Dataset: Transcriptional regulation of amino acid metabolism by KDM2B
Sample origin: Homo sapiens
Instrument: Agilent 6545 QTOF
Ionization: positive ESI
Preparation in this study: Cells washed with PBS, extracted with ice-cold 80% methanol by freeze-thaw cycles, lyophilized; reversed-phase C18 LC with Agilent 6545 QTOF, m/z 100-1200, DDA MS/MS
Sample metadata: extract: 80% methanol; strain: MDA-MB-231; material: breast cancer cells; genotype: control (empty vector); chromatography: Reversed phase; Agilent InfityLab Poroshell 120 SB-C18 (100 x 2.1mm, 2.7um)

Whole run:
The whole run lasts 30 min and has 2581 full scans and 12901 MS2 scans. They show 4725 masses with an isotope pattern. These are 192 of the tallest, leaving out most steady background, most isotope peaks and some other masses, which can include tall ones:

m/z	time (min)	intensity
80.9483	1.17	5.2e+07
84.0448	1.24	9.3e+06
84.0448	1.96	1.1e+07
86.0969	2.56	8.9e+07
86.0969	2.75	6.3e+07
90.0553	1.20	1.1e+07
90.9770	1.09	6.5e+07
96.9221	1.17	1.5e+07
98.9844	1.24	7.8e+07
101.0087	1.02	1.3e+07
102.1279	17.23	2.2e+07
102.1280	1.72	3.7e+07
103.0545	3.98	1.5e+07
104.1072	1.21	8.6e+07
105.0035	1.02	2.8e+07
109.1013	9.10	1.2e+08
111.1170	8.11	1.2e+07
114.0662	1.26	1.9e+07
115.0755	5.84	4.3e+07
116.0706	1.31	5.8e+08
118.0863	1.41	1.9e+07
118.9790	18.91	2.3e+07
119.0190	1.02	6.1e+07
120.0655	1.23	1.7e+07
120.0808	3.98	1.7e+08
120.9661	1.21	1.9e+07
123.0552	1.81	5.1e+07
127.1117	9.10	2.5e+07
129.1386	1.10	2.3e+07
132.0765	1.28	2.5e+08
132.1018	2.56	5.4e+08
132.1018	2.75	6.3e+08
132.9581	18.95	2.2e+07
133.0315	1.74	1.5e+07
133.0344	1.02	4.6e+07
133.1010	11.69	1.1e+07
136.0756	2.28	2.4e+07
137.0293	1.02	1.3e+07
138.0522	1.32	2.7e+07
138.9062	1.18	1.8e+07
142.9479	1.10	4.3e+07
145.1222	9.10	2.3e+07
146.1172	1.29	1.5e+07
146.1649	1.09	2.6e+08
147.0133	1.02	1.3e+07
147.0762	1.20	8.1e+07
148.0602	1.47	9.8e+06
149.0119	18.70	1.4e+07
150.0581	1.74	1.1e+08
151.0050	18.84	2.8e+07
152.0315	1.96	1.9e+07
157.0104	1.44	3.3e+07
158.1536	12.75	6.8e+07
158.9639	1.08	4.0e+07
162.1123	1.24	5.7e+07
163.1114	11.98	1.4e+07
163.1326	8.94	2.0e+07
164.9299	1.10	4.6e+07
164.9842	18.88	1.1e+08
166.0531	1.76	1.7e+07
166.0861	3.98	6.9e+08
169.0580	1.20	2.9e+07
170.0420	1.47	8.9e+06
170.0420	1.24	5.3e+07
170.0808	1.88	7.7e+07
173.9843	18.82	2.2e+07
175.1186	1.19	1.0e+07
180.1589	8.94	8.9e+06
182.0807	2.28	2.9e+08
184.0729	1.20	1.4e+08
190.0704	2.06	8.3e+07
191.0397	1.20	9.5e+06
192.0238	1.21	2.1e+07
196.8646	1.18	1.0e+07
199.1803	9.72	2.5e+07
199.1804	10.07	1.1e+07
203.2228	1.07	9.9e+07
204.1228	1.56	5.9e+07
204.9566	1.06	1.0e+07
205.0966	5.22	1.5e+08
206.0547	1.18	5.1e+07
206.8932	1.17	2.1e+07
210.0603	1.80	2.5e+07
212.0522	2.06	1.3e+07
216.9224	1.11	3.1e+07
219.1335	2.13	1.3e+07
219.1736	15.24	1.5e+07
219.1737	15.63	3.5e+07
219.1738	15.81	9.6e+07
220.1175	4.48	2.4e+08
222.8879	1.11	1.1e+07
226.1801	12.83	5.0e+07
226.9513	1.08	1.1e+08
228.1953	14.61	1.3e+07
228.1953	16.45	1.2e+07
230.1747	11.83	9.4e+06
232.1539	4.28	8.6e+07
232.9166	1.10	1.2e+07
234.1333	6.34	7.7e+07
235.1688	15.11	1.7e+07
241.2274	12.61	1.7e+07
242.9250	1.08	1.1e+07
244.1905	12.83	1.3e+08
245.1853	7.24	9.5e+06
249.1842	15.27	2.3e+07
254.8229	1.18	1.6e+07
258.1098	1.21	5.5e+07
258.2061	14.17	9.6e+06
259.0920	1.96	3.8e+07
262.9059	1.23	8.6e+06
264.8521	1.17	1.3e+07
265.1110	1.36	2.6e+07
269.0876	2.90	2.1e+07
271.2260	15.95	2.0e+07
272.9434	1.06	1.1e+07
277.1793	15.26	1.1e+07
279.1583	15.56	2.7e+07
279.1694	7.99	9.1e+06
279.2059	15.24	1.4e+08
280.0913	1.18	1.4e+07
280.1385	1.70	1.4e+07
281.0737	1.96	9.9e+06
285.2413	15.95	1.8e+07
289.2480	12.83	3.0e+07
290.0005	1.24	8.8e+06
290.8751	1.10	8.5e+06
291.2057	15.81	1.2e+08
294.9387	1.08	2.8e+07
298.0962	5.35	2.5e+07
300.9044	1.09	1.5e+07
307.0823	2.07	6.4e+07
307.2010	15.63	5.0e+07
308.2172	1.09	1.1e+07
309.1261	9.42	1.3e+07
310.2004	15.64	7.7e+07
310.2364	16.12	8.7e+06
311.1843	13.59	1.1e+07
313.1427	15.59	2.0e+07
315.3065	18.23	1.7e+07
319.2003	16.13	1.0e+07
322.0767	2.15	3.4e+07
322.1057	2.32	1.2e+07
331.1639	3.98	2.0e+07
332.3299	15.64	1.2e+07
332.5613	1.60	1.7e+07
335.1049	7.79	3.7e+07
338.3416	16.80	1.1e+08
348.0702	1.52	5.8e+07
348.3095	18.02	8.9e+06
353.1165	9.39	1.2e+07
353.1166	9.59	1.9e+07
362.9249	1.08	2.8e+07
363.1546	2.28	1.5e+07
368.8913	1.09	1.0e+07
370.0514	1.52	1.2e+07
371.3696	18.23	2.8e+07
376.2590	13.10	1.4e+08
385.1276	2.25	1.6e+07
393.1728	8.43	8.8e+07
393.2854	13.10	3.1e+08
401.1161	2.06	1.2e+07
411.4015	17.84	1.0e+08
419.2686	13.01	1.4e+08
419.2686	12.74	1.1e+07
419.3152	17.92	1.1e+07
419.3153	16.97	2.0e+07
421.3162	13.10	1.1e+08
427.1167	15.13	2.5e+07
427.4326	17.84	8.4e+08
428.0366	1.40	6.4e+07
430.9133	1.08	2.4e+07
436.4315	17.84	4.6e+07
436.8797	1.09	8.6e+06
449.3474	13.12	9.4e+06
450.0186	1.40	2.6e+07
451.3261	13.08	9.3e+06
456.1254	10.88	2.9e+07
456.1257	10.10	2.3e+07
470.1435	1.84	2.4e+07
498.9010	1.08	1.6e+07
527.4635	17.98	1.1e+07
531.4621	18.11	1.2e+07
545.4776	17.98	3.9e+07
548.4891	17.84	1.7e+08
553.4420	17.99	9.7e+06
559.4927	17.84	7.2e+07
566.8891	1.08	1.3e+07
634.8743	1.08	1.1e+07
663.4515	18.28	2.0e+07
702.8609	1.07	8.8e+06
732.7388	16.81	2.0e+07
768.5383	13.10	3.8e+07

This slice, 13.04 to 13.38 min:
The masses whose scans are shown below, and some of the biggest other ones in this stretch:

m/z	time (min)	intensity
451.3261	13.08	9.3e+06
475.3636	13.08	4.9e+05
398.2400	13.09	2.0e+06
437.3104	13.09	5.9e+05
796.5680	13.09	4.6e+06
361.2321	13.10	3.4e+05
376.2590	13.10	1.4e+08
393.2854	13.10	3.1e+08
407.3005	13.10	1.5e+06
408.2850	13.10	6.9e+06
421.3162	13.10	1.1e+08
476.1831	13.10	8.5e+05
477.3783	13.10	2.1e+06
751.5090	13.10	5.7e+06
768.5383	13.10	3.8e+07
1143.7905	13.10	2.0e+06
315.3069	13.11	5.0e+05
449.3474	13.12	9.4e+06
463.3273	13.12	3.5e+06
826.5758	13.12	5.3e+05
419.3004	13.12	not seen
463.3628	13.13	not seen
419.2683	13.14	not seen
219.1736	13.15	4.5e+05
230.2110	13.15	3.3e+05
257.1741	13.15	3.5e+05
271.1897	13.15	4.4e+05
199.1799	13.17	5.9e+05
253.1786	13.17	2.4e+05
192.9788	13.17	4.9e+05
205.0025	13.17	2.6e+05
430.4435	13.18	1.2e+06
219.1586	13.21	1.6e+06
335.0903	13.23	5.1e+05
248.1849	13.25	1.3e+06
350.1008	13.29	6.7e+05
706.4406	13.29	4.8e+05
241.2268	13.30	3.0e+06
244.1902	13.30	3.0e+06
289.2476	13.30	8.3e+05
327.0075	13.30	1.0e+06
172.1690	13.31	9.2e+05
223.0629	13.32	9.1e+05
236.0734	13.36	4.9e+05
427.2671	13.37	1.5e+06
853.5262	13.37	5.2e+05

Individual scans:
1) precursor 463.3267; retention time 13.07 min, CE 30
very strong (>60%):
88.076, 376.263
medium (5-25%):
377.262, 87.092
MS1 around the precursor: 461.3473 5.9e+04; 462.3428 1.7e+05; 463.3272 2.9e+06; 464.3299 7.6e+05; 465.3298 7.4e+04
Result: Ranked ion formulas (unconfirmed): C25H43N4O4+ 0.77. Top candidate: [M+H]+ of C25H42N4O4. Under C25H43N4O4+: fragments: 88.076 C4H10NO+, 87.092 C4H11N2+. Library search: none.

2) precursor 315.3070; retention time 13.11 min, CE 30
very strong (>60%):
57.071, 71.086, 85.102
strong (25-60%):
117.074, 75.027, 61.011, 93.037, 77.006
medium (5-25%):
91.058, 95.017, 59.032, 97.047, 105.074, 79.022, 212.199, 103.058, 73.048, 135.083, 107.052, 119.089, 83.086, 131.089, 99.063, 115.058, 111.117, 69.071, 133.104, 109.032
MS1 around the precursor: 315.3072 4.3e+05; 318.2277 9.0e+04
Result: Low-mass fragments fit 111.117 C8H15+, 85.102 C6H13+, 83.086 C6H11+, 71.086 C5H11+, 69.071 C5H9+. No formula scored well. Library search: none.

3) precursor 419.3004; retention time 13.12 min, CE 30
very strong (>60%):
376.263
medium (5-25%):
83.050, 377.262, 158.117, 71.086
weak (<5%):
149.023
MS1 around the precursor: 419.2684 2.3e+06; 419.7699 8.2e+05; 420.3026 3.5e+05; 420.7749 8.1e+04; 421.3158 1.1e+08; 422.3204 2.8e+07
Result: Low-mass fragments fit 83.050 C5H7O+, 71.086 C5H11+. No formula scored well. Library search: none.

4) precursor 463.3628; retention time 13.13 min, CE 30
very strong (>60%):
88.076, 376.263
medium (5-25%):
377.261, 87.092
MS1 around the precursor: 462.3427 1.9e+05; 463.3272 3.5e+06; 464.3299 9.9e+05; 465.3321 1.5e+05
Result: Low-mass fragments fit 88.076 C4H10NO+, 87.092 C4H11N2+. No formula scored well. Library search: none.

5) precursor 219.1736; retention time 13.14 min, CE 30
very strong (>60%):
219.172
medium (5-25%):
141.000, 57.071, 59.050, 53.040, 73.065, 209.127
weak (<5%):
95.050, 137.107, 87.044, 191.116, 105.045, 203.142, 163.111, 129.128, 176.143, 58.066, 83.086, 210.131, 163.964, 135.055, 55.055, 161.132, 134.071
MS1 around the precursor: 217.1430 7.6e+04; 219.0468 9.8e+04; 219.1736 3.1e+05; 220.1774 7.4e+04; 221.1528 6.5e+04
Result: Low-mass fragments fit 129.128 C8H17O+, 95.050 C6H7O+, 83.086 C6H11+, 73.065 C4H9O+, 57.071 C4H9+. No formula scored well. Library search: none.

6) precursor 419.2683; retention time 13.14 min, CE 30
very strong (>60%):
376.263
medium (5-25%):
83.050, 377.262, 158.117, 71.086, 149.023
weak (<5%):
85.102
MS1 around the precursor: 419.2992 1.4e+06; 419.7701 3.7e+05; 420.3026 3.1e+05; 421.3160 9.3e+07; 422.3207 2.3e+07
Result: Low-mass fragments fit 83.050 C5H7O+, 71.086 C5H11+. No formula scored well. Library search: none.

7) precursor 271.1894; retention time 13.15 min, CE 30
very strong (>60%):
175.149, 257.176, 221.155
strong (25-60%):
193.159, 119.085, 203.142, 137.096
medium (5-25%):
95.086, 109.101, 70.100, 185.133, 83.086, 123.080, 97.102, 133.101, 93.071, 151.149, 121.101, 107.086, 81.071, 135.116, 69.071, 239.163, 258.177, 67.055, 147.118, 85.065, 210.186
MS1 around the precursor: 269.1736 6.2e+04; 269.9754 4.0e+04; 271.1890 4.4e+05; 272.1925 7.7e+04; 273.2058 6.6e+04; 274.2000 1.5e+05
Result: Tentatively the lipid FA 14:2;O2 methyl ester (C15H26O4, [M+H]+).
Peaks:
- 257.176 C14H25O4+ (CH2 lost)
- 221.155 C14H21O2+
- 193.159 C13H21O+ (C2H6O3 lost)
- 185.133 C14H17+
- 175.149 C13H19+
- 151.149 C11H19+ (C4H8O4 lost)
- 147.118 C11H15+
- 137.096 C9H13O+ (C6H14O3 lost)
- 133.101 C10H13+
- 123.080 C8H11O+ (C7H16O3 lost)
- 121.101 C9H13+ (C6H14O4 lost)
- 119.085 C9H11+
- 109.101 C8H13+ (C7H14O4 lost)
- 107.086 C8H11+ (C7H16O4 lost)
- 97.102 C7H13+ (C8H14O4 lost)
- 95.086 C7H11+ (C8H16O4 lost)
- 93.071 C7H9+ (C8H18O4 lost)
- 85.065 C5H9O+ (C10H18O3 lost)
- 83.086 C6H11+ (C9H16O4 lost)
- 81.071 C6H9+ (C9H18O4 lost)
- 69.071 C5H9+
- 67.055 C5H7+

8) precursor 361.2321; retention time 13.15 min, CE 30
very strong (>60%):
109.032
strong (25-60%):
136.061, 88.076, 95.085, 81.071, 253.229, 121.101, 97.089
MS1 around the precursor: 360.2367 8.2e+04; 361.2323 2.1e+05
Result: Ion formula probably C17H33N2O6+. Another ion of the same compound would help confirm this.
Peaks:
- 253.229 C15H29N2O+ (C2H4O5 lost)
- 136.061 C4H10NO4+
- 121.101 C9H13+
- 95.085 C7H11+
- 88.076 C4H10NO+
- 81.071 C6H9+

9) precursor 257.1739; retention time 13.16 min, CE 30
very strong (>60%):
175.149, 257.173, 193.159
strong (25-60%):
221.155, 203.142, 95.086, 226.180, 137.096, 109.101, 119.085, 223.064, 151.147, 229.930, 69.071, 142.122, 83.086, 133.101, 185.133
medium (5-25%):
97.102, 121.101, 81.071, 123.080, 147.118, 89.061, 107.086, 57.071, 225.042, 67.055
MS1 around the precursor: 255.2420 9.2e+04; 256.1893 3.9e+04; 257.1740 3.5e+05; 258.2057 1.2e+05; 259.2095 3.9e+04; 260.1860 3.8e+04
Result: Losses from the precursor: 2 H2O to 221.155, CH2O2 + H2O to 193.159. Low-mass fragments fit 137.096 C9H13O+, 121.101 C9H13+, 109.101 C8H13+, 107.086 C8H11+, 97.102 C7H13+, 95.086 C7H11+, 89.061 C4H9O2+, 83.086 C6H11+, 81.071 C6H9+, 69.071 C5H9+, 67.055 C5H7+, 57.071 C4H9+. Often a marker: 89.061 (polyethylene glycol unit); isomers are possible. No formula scored well. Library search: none.

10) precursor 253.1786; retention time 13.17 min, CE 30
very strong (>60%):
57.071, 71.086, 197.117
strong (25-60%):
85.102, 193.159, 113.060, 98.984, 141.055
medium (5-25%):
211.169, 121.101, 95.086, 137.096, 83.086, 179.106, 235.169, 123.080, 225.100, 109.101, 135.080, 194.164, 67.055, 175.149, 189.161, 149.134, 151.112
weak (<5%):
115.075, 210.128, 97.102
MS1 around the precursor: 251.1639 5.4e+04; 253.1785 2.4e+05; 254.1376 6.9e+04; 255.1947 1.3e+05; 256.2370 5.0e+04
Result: Likely formula C15H24O3 ([M+H]+, ion C15H25O3+).
Peaks:
- 235.169 C15H23O2+ (H2O lost)
- 193.159 C13H21O+ (C2H4O2 lost)
- 175.149 C13H19+ (C2H6O3 lost)
- 151.112 C10H15O+ (C5H10O2 lost)
- 149.134 C11H17+ (C4H8O3 lost)
- 141.055 C7H9O3+ (C8H16 lost)
- 137.096 C9H13O+ (C6H12O2 lost)
- 135.080 C9H11O+ (C6H14O2 lost)
- 123.080 C8H11O+ (C7H14O2 lost)
- 121.101 C9H13+ (C6H12O3 lost)
- 115.075 C6H11O2+ (C9H14O lost)
- 113.060 C6H9O2+ (C9H16O lost)
- 109.101 C8H13+ (C7H12O3 lost)
- 97.102 C7H13+ (C8H12O3 lost)
- 95.086 C7H11+ (C8H14O3 lost)
- 85.102 C6H13+ (C9H12O3 lost)
- 83.086 C6H11+ (C9H14O3 lost)
- 71.086 C5H11+ (C10H14O3 lost)
- 67.055 C5H7+ (C10H18O3 lost)
- 57.071 C4H9+ (C11H16O3 lost)

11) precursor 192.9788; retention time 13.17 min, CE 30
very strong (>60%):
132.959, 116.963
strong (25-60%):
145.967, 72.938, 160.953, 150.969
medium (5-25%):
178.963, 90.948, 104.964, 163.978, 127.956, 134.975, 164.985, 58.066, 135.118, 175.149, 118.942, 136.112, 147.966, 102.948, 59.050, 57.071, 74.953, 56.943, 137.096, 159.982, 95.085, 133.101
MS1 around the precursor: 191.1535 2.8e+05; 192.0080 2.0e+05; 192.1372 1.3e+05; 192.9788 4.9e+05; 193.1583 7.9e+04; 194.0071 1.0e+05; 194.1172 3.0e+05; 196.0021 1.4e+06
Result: Reads as inorganic or metal-containing ion.

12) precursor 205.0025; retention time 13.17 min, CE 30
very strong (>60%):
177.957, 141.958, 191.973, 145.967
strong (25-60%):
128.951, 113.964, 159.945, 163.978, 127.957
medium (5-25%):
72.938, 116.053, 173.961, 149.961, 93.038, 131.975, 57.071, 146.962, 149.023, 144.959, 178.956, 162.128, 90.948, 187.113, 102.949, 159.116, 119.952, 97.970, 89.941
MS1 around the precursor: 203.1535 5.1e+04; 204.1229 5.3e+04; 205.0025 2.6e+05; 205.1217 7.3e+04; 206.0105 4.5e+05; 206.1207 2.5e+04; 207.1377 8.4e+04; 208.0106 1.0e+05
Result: Losses from the precursor: CH5N to 173.961, C2H7N to 159.945. No formula scored well. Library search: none.

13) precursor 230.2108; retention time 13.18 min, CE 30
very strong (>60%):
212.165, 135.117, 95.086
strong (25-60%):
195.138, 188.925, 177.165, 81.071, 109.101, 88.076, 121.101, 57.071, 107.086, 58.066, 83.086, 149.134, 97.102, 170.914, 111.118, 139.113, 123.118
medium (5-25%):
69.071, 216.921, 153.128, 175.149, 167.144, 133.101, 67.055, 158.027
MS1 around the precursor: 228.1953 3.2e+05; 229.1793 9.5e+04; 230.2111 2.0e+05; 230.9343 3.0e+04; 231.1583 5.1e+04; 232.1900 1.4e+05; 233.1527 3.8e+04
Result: Composition C13H28NO2+; not identified further.
Peaks:
- 177.165 C13H21+ (2 H2O + NH3 lost)
- 167.144 C11H19O+
- 153.128 C10H17O+
- 149.134 C11H17+
- 135.117 C10H15+
- 123.118 C9H15+
- 121.101 C9H13+
- 111.118 C8H15+ (C5H13NO2 lost)
- 109.101 C8H13+
- 107.086 C8H11+
- 97.102 C7H13+ (C6H15NO2 lost)
- 95.086 C7H11+
- 83.086 C6H11+ (C7H17NO2 lost)
- 81.071 C6H9+
- 69.071 C5H9+ (C8H19NO2 lost)
- 67.055 C5H7+
- 57.071 C4H9+ (C9H19NO2 lost)

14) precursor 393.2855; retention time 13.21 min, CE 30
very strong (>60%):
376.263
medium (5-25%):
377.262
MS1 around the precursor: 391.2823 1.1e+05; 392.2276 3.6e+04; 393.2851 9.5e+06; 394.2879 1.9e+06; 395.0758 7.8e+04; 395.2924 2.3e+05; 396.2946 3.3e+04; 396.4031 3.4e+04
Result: Ion formula probably C21H37N4O3+.

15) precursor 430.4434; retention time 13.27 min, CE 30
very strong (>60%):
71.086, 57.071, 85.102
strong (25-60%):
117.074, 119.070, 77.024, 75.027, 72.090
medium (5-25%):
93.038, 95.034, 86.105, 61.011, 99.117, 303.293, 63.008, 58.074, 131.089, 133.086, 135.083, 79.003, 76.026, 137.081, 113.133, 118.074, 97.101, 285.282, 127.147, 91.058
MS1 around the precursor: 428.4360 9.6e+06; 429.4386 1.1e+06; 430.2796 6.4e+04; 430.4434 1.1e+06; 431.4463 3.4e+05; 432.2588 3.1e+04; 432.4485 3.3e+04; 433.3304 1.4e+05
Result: Low-mass fragments fit 133.086 C6H13O3+, 119.070 C5H11O3+, 113.133 C8H17+, 99.117 C7H15+, 97.101 C7H13+, 85.102 C6H13+, 77.024 C2H5O3+, 71.086 C5H11+. No formula scored well. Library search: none.

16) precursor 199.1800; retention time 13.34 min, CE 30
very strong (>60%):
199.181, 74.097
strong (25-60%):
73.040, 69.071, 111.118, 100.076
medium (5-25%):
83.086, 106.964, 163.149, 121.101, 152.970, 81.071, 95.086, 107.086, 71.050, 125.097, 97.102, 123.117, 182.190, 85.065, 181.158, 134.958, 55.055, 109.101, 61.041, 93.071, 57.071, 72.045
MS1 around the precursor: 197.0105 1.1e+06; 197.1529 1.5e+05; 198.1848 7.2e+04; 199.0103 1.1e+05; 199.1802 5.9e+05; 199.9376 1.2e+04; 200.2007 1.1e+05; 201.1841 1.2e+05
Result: Likely formula C11H22N2O ([M+H]+, ion C11H23N2O+).
Peaks:
- 199.181 precursor
- 125.097 C8H13O+ (C3H10N2 lost)
- 123.117 C9H15+ (C2H8N2O lost)
- 121.101 C9H13+
- 111.118 C8H15+ (C3H8N2O lost)
- 109.101 C8H13+ (C3H10N2O lost)
- 107.086 C8H11+
- 100.076 C5H10NO+ (C6H13N lost)
- 97.102 C7H13+ (C4H10N2O lost)
- 95.086 C7H11+ (C4H12N2O lost)
- 93.071 C7H9+
- 85.065 C5H9O+ (C6H14N2 lost)
- 83.086 C6H11+ (C5H12N2O lost)
- 81.071 C6H9+ (C5H14N2O lost)
- 74.097 C4H12N+ (C7H11NO lost)
- 73.040 C2H5N2O+ (C9H18 lost)
- 72.045 C3H6NO+ (C8H17N lost)
- 71.050 C4H7O+ (C7H16N2 lost)
- 69.071 C5H9+ (C6H14N2O lost)
- 57.071 C4H9+ (C7H14N2O lost)
- 55.055 C4H7+ (C7H16N2O lost)
Candidates for C11H22N2O [M+H]+, with the chance of each:
- 3-cyclohexyl-1,1-diethylurea, CCN(CC)C(=O)NC1CCCCC1 (10%)
- other (90%)

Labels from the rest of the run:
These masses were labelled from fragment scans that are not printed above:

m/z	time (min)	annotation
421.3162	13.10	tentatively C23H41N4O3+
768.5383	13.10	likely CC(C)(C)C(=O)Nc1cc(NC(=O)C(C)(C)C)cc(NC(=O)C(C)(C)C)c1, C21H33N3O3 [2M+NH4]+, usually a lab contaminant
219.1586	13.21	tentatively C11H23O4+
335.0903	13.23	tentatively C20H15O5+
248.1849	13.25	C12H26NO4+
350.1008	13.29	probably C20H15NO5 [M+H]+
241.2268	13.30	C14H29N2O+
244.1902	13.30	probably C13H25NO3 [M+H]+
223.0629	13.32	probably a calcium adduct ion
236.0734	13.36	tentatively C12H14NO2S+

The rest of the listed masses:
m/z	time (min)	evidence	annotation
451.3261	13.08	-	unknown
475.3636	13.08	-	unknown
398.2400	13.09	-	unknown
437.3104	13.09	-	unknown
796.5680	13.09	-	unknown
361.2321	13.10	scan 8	tentatively C17H33N2O6+
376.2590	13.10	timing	probably [M+H]+ of the molecule that gives 768.5383 (C21H33N3O3), usually a lab contaminant
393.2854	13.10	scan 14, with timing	probably [M+NH4]+ of the molecule that gives 768.5383 (C21H33N3O3), usually a lab contaminant
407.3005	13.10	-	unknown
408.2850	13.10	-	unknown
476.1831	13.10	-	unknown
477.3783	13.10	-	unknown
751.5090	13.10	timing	probably [2M+H]+ of the molecule that gives 768.5383 (C21H33N3O3), usually a lab contaminant
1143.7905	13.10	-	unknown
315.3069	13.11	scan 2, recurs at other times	unknown (perhaps background, or a peak's tail)
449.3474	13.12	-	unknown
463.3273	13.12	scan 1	unknown
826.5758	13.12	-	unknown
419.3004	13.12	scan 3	unknown
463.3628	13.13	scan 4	unknown
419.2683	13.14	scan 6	unknown
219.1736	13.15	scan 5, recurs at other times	unknown (perhaps background, or a peak's tail)
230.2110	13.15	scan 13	C13H28NO2+
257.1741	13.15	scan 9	unknown
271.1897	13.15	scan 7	tentatively FA 14:2;O2 methyl ester, C15H26O4 [M+H]+
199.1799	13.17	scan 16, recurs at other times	probably C11H22N2O [M+H]+ (perhaps background, or a peak's tail)
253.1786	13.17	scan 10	probably C15H24O3 [M+H]+
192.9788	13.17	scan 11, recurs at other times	probably an inorganic or metal-containing ion (perhaps background, or a peak's tail)
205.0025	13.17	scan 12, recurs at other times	unknown (perhaps background, or a peak's tail)
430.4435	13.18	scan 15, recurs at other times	unknown (perhaps background, or a peak's tail)
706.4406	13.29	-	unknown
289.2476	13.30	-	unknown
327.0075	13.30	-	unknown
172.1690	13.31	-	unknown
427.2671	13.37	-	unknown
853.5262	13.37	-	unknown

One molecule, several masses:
- At 13.10 min, 4 masses probably come from one molecule, likely CC(C)(C)C(=O)Nc1cc(NC(=O)C(C)(C)C)cc(NC(=O)C(C)(C)C)c1 (C21H33N3O3), usually a lab contaminant: 768.5383 [2M+NH4]+, 376.2590 [M+H]+, 393.2854 [M+NH4]+ and 751.5090 [2M+H]+.